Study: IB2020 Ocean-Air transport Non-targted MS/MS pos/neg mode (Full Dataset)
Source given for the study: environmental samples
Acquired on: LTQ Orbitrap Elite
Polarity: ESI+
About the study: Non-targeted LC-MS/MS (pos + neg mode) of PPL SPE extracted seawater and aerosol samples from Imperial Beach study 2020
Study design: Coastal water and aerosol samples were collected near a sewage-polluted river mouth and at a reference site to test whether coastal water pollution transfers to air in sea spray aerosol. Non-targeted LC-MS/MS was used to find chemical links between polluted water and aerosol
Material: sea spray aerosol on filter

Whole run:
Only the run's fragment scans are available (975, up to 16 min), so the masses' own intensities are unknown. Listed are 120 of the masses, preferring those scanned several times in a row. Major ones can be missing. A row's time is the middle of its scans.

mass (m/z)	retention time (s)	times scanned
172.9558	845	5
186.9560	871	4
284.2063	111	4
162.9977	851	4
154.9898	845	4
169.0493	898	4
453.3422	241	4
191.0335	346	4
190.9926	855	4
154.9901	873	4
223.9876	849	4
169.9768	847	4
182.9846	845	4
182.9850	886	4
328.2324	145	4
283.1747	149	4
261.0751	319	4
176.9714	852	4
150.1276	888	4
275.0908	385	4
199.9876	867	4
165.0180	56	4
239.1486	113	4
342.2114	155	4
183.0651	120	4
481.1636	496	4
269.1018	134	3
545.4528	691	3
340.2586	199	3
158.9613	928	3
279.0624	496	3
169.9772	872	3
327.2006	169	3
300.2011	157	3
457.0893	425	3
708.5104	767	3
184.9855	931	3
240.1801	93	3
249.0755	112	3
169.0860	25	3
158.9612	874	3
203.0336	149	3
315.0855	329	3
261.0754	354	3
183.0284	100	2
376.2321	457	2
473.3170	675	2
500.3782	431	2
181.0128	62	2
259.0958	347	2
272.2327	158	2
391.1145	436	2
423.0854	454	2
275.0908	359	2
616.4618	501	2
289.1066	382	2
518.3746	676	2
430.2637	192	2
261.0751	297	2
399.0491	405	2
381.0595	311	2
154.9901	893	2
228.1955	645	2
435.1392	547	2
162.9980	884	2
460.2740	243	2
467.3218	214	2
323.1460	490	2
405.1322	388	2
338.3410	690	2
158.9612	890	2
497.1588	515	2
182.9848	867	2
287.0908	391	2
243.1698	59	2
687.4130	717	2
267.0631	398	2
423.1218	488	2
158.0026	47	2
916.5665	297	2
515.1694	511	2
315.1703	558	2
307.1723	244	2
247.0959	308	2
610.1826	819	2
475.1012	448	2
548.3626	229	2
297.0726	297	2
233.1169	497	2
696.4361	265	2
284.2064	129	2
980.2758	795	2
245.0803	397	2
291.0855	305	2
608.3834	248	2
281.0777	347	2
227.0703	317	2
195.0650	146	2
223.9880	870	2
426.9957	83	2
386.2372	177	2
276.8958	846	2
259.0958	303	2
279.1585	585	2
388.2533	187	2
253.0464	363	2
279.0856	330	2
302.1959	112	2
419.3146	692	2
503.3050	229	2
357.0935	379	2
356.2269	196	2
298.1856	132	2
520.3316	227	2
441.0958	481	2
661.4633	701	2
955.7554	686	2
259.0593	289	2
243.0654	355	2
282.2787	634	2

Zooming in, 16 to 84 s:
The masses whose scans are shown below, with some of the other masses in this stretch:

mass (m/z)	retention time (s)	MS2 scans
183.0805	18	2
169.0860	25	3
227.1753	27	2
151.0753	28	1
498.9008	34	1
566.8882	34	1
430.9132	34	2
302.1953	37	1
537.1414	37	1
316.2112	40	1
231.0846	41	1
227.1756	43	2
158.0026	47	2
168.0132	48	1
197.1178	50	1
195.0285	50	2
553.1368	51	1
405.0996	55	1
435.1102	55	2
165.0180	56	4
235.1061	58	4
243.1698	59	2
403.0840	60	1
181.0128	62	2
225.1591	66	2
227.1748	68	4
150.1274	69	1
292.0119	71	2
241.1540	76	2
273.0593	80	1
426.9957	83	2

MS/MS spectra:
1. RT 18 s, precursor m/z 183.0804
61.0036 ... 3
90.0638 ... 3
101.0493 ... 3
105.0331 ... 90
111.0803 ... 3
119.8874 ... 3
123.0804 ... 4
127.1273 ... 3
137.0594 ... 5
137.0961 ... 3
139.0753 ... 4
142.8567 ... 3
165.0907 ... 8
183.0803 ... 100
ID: [M+H]+ of C13H10O, probably Benzophenone, O=C(c1ccccc1)c1ccccc1. Confidence 0.84. Class: Benzene and substituted derivatives.
Peak formulas, by exact mass:
m/z 183.0803 C13H11O+ precursor
m/z 105.0331 C7H5O+ benzoyl
Structure candidates for C13H10O [M+H]+, most likely first:
Benzophenone, O=C(c1ccccc1)c1ccccc1 (0.84)
other (0.16)

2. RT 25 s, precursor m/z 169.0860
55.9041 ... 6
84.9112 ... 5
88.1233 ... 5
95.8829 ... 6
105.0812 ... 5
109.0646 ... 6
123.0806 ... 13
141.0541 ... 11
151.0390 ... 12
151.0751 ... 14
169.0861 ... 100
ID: Ion formula C9H13O3+; adduct and structure open. Confidence 0.93.
Peak formulas, by exact mass:
m/z 169.0861 C9H13O3+ precursor
m/z 151.0751 C9H11O2+ (loss of H2O)
m/z 141.0541 C7H9O3+ (loss of C2H4)
m/z 123.0806 C8H11O+ (loss of CH2O2)
m/z 109.0646 C7H9O+ (loss of C2H4O2)

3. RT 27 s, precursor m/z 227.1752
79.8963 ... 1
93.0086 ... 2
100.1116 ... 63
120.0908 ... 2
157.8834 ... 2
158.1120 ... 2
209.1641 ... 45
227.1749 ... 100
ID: Ion formula C12H23N2O2+; adduct and structure open. Confidence 0.96.
Peak formulas, by exact mass:
m/z 227.1749 C12H23N2O2+ precursor
m/z 209.1641 C12H21N2O+ (loss of H2O)
m/z 100.1116 C6H14N+ (loss of C6H9NO2)

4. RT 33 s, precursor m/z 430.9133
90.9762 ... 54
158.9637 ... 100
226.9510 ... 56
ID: Likely salt cluster ion. Confidence 0.84.

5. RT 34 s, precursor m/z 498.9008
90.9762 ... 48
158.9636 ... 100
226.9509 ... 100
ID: Likely salt cluster ion. Confidence 0.96.

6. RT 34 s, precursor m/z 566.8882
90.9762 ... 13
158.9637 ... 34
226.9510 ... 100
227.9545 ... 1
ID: Likely salt cluster ion. Confidence 0.80.

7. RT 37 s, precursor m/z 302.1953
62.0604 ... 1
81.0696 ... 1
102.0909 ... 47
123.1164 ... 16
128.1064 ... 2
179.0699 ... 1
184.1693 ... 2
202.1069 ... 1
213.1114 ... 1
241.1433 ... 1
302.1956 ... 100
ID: [M+H]+ of C15H27NO5; best candidate, uncertain: CC1(C)CC(OC(=O)CCC(=O)O)CC(C)(C)N1CCO. Confidence 0.65.
Peak formulas, by exact mass:
m/z 302.1956 C15H28NO5+ precursor
m/z 184.1693 C11H22NO+ (loss of C4H6O4)
m/z 128.1064 C7H14NO+ (loss of C8H14O4)
m/z 123.1164 C9H15+ (loss of C6H13NO5)
m/z 102.0909 C5H12NO+
Structure candidates for C15H27NO5 [M+H]+, most likely first:
CC1(C)CC(OC(=O)CCC(=O)O)CC(C)(C)N1CCO (0.65)
CC1(C)CC(O)CC(C)(C)N1CCOC(=O)CCC(=O)O (0.05)
CCON1C(C)(C)CC(OC(=O)CCC(=O)O)CC1(C)C (0.04)
CC(O)N1C(C)(C)CC(OC(=O)CCC(=O)O)CC1(C)C (0.03)
other (0.23)

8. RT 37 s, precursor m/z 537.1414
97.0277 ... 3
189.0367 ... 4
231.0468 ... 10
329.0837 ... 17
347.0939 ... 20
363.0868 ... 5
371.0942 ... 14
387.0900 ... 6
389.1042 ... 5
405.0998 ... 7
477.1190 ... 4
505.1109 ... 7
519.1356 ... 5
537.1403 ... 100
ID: Best ion formula, uncertain: C19H30NaO16+. Confidence 0.86.
Peak formulas, by exact mass:
m/z 537.1403 C19H30NaO16+ precursor
m/z 477.1190 C17H26NaO14+ (loss of C2H4O2)
m/z 405.0998 C14H22NaO12+ (loss of C5H8O4)
m/z 389.1042 C14H22NaO11+ (loss of C5H8O5)
m/z 371.0942 C14H20NaO10+ (loss of C5H10O6)
m/z 347.0939 C12H20NaO10+ (loss of C7H10O6)
m/z 329.0837 C12H18NaO9+
m/z 231.0468 C7H12NaO7+
m/z 189.0367 C5H10NaO6+
m/z 97.0277 C5H5O2+

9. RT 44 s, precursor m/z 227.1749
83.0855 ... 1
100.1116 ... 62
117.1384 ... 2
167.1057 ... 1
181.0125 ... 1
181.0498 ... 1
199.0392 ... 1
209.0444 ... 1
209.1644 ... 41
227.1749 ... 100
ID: Ion formula C12H23N2O2+; adduct and structure open. Confidence 1.00.
Peak formulas, by exact mass:
m/z 227.1749 C12H23N2O2+ precursor
m/z 209.1644 C12H21N2O+ (loss of H2O)
m/z 100.1116 C6H14N+ (loss of C6H9NO2)

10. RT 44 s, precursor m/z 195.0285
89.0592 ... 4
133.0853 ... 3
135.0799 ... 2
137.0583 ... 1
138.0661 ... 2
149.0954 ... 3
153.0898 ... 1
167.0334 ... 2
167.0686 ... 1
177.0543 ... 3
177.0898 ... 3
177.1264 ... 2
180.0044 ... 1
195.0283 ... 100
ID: Mass differences fit CO to 167.0334.

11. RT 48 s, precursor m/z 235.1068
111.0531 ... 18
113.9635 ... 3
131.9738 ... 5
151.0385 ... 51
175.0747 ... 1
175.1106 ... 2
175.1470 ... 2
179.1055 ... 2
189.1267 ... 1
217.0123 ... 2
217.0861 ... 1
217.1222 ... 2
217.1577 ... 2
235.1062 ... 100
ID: Ion C12H15N2O3+, likely [M+H]+ of C12H14N2O3; structure open. This scan alone may not settle the call. Confidence 0.80.
Peak formulas, by exact mass:
m/z 235.1062 C12H15N2O3+ precursor
m/z 151.0385 C8H7O3+ (loss of C4H8N2)

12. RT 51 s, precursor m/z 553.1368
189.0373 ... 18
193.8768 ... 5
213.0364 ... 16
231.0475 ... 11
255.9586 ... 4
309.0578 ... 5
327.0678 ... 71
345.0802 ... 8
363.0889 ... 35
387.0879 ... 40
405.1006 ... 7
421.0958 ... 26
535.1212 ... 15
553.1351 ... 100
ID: Best ion formula, uncertain: C19H30NaO17+. Confidence 0.86.
Peak formulas, by exact mass:
m/z 553.1351 C19H30NaO17+ precursor
m/z 421.0958 C16H21O13+
m/z 405.1006 C16H21O12+
m/z 387.0879 C14H20NaO11+ (loss of C5H10O6)
m/z 363.0889 C12H20NaO11+ (loss of C7H10O6)
m/z 345.0802 C14H17O10+
m/z 327.0678 C12H16NaO9+
m/z 309.0578 C12H14NaO8+
m/z 231.0475 C7H12NaO7+
m/z 213.0364 C7H10NaO6+
m/z 189.0373 C5H10NaO6+

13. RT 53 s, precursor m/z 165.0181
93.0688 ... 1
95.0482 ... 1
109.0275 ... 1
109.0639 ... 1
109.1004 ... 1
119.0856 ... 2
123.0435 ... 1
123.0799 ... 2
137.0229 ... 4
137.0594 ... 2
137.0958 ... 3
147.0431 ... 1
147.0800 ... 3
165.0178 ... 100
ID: Mass differences fit CO to 137.0229.

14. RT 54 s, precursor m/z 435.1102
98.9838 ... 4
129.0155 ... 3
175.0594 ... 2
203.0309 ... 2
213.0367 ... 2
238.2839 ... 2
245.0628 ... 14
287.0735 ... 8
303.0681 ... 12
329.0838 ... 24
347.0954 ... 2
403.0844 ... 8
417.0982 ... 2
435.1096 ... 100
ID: Best ion formula, uncertain: C15H24NaO13+. Confidence 0.81. Class: Organooxygen compounds.
Peak formulas, by exact mass:
m/z 435.1096 C15H24NaO13+ precursor
m/z 417.0982 C15H22NaO12+ (loss of H2O)
m/z 403.0844 C14H20NaO12+ (loss of CH4O)
m/z 347.0954 C14H19O10+
m/z 329.0838 C12H18NaO9+ (loss of C3H6O4)
m/z 303.0681 C10H16NaO9+ (loss of C5H8O4)
m/z 287.0735 C10H16NaO8+ (loss of C5H8O5)
m/z 245.0628 C8H14NaO7+ (loss of C7H10O6)
m/z 213.0367 C7H10NaO6+
m/z 175.0594 C7H11O5+
m/z 129.0155 C3H6NaO4+

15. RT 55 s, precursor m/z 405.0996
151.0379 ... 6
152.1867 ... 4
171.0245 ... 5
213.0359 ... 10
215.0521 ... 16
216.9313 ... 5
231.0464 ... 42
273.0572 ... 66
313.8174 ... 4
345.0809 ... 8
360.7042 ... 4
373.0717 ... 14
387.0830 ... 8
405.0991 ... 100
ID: Mass differences fit C5H8O4 to 273.0572. Ranked ion formulas (unconfirmed): C14H22NaO12+ 0.79. Top candidate: [M+Na]+ of C14H22O12. Under C14H22NaO12+: peaks explained: 373.0717 C13H18NaO11+, 345.0809 C14H17O10+, 273.0572 C9H14NaO8+, 231.0464 C7H12NaO7+, 215.0521 C7H12NaO6+, 213.0359 C7H10NaO6+, 151.0379 C8H7O3+.

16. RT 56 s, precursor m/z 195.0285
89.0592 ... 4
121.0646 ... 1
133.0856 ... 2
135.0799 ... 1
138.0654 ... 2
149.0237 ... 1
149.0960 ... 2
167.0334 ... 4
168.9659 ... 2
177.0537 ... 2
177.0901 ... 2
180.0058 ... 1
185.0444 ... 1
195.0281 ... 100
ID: Best ion formula, uncertain: C9H7O5+. This spectrum alone may not be enough to confirm it.

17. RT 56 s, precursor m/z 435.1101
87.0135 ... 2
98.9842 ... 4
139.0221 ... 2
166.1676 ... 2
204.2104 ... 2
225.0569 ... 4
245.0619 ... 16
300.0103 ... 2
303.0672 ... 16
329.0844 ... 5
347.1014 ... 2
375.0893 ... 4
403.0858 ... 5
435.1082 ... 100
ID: Best ion formula, uncertain: C15H24NaO13+. Confidence 0.86.
Peak formulas, by exact mass:
m/z 435.1082 C15H24NaO13+ precursor
m/z 375.0893 C13H20NaO11+ (loss of C2H4O2)
m/z 303.0672 C10H16NaO9+ (loss of C5H8O4)
m/z 245.0619 C8H14NaO7+ (loss of C7H10O6)

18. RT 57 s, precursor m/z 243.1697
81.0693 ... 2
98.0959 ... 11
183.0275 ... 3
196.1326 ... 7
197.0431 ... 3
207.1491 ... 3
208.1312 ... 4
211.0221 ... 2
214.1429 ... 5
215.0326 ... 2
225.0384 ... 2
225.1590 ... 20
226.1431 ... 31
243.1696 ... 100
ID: Ion formula C12H23N2O3+; adduct and structure open. Confidence 0.99.
Peak formulas, by exact mass:
m/z 243.1696 C12H23N2O3+ precursor
m/z 226.1431 C12H20NO3+ (loss of NH3)
m/z 225.1590 C12H21N2O2+ (loss of H2O)
m/z 214.1429 C11H20NO3+ (loss of CH3N)
m/z 207.1491 C12H19N2O+ (loss of 2 H2O)
m/z 196.1326 C11H18NO2+ (loss of CH5NO)
m/z 98.0959 C6H12N+ (loss of C6H11NO3)
m/z 81.0693 C6H9+ (loss of C6H14N2O3)

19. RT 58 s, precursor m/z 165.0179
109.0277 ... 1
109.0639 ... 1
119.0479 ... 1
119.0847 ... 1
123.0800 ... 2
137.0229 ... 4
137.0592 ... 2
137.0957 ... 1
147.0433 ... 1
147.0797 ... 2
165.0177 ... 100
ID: Mass differences fit CO to 137.0229.

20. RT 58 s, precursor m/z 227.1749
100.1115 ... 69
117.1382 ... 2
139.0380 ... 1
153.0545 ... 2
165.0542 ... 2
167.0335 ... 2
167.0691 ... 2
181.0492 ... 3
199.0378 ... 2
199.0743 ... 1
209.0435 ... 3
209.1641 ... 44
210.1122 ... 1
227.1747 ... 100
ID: [M+H]+ of C12H22N2O2; best candidate, uncertain: 1,8-diazacyclotetradecane-2,7-dione, O=C1CCCCC(=O)NCCCCCCN1. Confidence 0.63.
Peak formulas, by exact mass:
m/z 227.1747 C12H23N2O2+ precursor
m/z 209.1641 C12H21N2O+ (loss of H2O)
m/z 100.1115 C6H14N+ (loss of C6H9NO2)
Structure candidates for C12H22N2O2 [M+H]+, most likely first:
1,8-diazacyclotetradecane-2,7-dione, O=C1CCCCC(=O)NCCCCCCN1 (0.63)
other (0.37)

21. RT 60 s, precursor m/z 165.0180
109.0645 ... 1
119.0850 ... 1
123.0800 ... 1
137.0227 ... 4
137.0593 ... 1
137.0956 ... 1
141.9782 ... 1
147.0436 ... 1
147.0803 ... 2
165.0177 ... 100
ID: Mass differences fit CO to 137.0227.

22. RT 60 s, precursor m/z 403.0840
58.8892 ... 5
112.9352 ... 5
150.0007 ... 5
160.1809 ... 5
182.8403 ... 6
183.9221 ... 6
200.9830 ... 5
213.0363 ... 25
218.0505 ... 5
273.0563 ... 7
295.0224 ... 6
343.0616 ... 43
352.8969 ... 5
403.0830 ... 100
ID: Best ion formula, uncertain: C14H20NaO12+. Confidence 0.75.
Peak formulas, by exact mass:
m/z 403.0830 C14H20NaO12+ precursor
m/z 343.0616 C12H16NaO10+ (loss of C2H4O2)
m/z 273.0563 C9H14NaO8+ (loss of C5H6O4)
m/z 213.0363 C7H10NaO6+ (loss of C7H10O6)

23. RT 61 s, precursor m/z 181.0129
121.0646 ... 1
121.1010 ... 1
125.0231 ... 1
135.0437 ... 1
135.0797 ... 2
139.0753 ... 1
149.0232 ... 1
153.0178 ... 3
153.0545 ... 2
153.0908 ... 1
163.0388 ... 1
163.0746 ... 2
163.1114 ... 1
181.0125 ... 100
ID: Best ion formula, uncertain: C8H5O5+.

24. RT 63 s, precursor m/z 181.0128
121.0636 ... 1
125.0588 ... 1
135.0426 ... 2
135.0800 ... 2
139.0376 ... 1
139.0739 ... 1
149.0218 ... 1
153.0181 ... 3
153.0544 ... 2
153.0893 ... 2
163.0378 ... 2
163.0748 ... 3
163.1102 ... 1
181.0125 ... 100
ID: Best ion formula, uncertain: C8H5O5+.

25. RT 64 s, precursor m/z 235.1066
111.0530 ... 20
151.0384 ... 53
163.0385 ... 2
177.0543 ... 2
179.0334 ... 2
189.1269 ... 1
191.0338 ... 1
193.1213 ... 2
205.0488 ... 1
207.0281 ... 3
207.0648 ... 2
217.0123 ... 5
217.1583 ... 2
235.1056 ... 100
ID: Ion C12H15N2O3+, likely [M+H]+ of C12H14N2O3; structure open. This scan alone may not settle the call. Confidence 0.79.
Peak formulas, by exact mass:
m/z 235.1056 C12H15N2O3+ precursor
m/z 163.0385 C9H7O3+ (loss of C3H8N2)
m/z 151.0384 C8H7O3+ (loss of C4H8N2)

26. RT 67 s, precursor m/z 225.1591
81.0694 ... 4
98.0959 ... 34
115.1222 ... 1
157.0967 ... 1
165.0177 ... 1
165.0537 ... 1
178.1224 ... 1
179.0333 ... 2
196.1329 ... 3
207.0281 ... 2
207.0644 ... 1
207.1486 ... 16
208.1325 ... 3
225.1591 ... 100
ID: Ion formula C12H21N2O2+; adduct and structure open. Confidence 1.00.
Peak formulas, by exact mass:
m/z 225.1591 C12H21N2O2+ precursor
m/z 208.1325 C12H18NO2+ (loss of NH3)
m/z 207.1486 C12H19N2O+ (loss of H2O)
m/z 196.1329 C11H18NO2+ (loss of CH3N)
m/z 98.0959 C6H12N+ (loss of C6H9NO2)
m/z 81.0694 C6H9+ (loss of C6H12N2O2)
Structure candidates for C12H20N2O2 [M+H]+, most likely first:
O=C1CCCCC(=O)NCCC=CCCN1 (in silico) (0.11)
1-(2-pyrrolidin-3-ylethyl)azepane-2,7-dione, O=C1CCCCC(=O)N1CCC1CCNC1 (0.05)
1-(2-pyrrolidin-2-ylethyl)azepane-2,7-dione, O=C1CCCCC(=O)N1CCC1CCCN1 (0.04)
other (0.80)

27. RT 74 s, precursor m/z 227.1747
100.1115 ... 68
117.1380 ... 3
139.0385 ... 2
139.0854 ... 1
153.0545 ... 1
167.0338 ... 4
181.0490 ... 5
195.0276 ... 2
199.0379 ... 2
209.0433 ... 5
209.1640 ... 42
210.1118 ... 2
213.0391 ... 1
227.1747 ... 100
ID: Ion C12H23N2O2+, likely [M+H]+ of C12H22N2O2; structure open. This scan alone may not settle the call. Confidence 0.78.
Peak formulas, by exact mass:
m/z 227.1747 C12H23N2O2+ precursor
m/z 209.1640 C12H21N2O+ (loss of H2O)
m/z 100.1115 C6H14N+ (loss of C6H9NO2)

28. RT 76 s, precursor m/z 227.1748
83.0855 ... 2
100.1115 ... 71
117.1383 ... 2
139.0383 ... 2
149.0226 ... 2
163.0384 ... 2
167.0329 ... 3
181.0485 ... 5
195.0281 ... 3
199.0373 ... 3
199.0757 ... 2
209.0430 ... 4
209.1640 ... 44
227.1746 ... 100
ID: Ion C12H23N2O2+, likely [M+H]+ of C12H22N2O2; structure open. This scan alone may not settle the call. Confidence 0.76.
Peak formulas, by exact mass:
m/z 227.1746 C12H23N2O2+ precursor
m/z 209.1640 C12H21N2O+ (loss of H2O)
m/z 100.1115 C6H14N+ (loss of C6H9NO2)

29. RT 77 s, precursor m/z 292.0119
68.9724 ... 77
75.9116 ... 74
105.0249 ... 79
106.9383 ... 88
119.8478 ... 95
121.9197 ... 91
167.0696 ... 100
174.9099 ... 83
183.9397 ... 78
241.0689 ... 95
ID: Likely inorganic or metal-containing ion. Confidence 0.65.

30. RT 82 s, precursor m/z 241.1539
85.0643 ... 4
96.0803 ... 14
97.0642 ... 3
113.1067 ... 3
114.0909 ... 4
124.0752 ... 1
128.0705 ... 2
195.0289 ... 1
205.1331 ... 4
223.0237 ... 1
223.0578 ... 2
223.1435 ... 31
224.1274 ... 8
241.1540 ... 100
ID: Ion formula C12H21N2O3+; adduct and structure open. Confidence 1.00.
Peak formulas, by exact mass:
m/z 241.1540 C12H21N2O3+ precursor
m/z 224.1274 C12H18NO3+ (loss of NH3)
m/z 223.1435 C12H19N2O2+ (loss of H2O)
m/z 205.1331 C12H17N2O+ (loss of 2 H2O)
m/z 128.0705 C6H10NO2+ (loss of C6H11NO)
m/z 114.0909 C6H12NO+ (loss of C6H9NO2)
m/z 113.1067 C6H13N2+ (loss of C6H8O3)
m/z 97.0642 C6H9O+ (loss of C6H12N2O2)
m/z 96.0803 C6H10N+ (loss of C6H11NO3)
m/z 85.0643 C5H9O+ (loss of C7H12N2O2)

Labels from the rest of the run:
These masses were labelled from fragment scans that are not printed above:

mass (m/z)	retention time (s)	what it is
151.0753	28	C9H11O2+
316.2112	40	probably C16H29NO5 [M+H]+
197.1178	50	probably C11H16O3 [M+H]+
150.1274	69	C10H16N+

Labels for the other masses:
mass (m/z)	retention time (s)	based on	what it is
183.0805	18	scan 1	likely Benzophenone, C13H10O [M+H]+, usually a lab contaminant
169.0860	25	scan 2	C9H13O3+
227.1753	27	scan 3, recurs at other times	C12H23N2O2+ (perhaps background, or a peak's tail)
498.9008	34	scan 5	probably a salt cluster ion
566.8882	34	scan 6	probably a salt cluster ion
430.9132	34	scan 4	probably a salt cluster ion
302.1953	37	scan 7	tentatively CC1(C)CC(OC(=O)CCC(=O)O)CC(C)(C)N1CCO, C15H27NO5 [M+H]+, usually a lab contaminant
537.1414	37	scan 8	tentatively C19H30NaO16+
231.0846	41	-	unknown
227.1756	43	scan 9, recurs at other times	C12H23N2O2+ (perhaps background, or a peak's tail)
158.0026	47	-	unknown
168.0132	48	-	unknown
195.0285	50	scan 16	tentatively C9H7O5+
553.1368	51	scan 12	tentatively C19H30NaO17+
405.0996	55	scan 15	unknown
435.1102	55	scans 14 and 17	tentatively C15H24NaO13+
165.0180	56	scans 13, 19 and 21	unknown
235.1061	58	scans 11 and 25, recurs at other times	probably C12H14N2O3 [M+H]+ (perhaps background, or a peak's tail)
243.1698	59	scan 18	C12H23N2O3+
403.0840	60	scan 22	tentatively C14H20NaO12+
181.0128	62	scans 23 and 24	tentatively C8H5O5+
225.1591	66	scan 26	C12H21N2O2+
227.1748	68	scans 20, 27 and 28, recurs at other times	tentatively 1,8-diazacyclotetradecane-2,7-dione, C12H22N2O2 [M+H]+, usually a lab contaminant (perhaps background, or a peak's tail)
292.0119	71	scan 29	probably an inorganic or metal-containing ion
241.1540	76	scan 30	C12H21N2O3+
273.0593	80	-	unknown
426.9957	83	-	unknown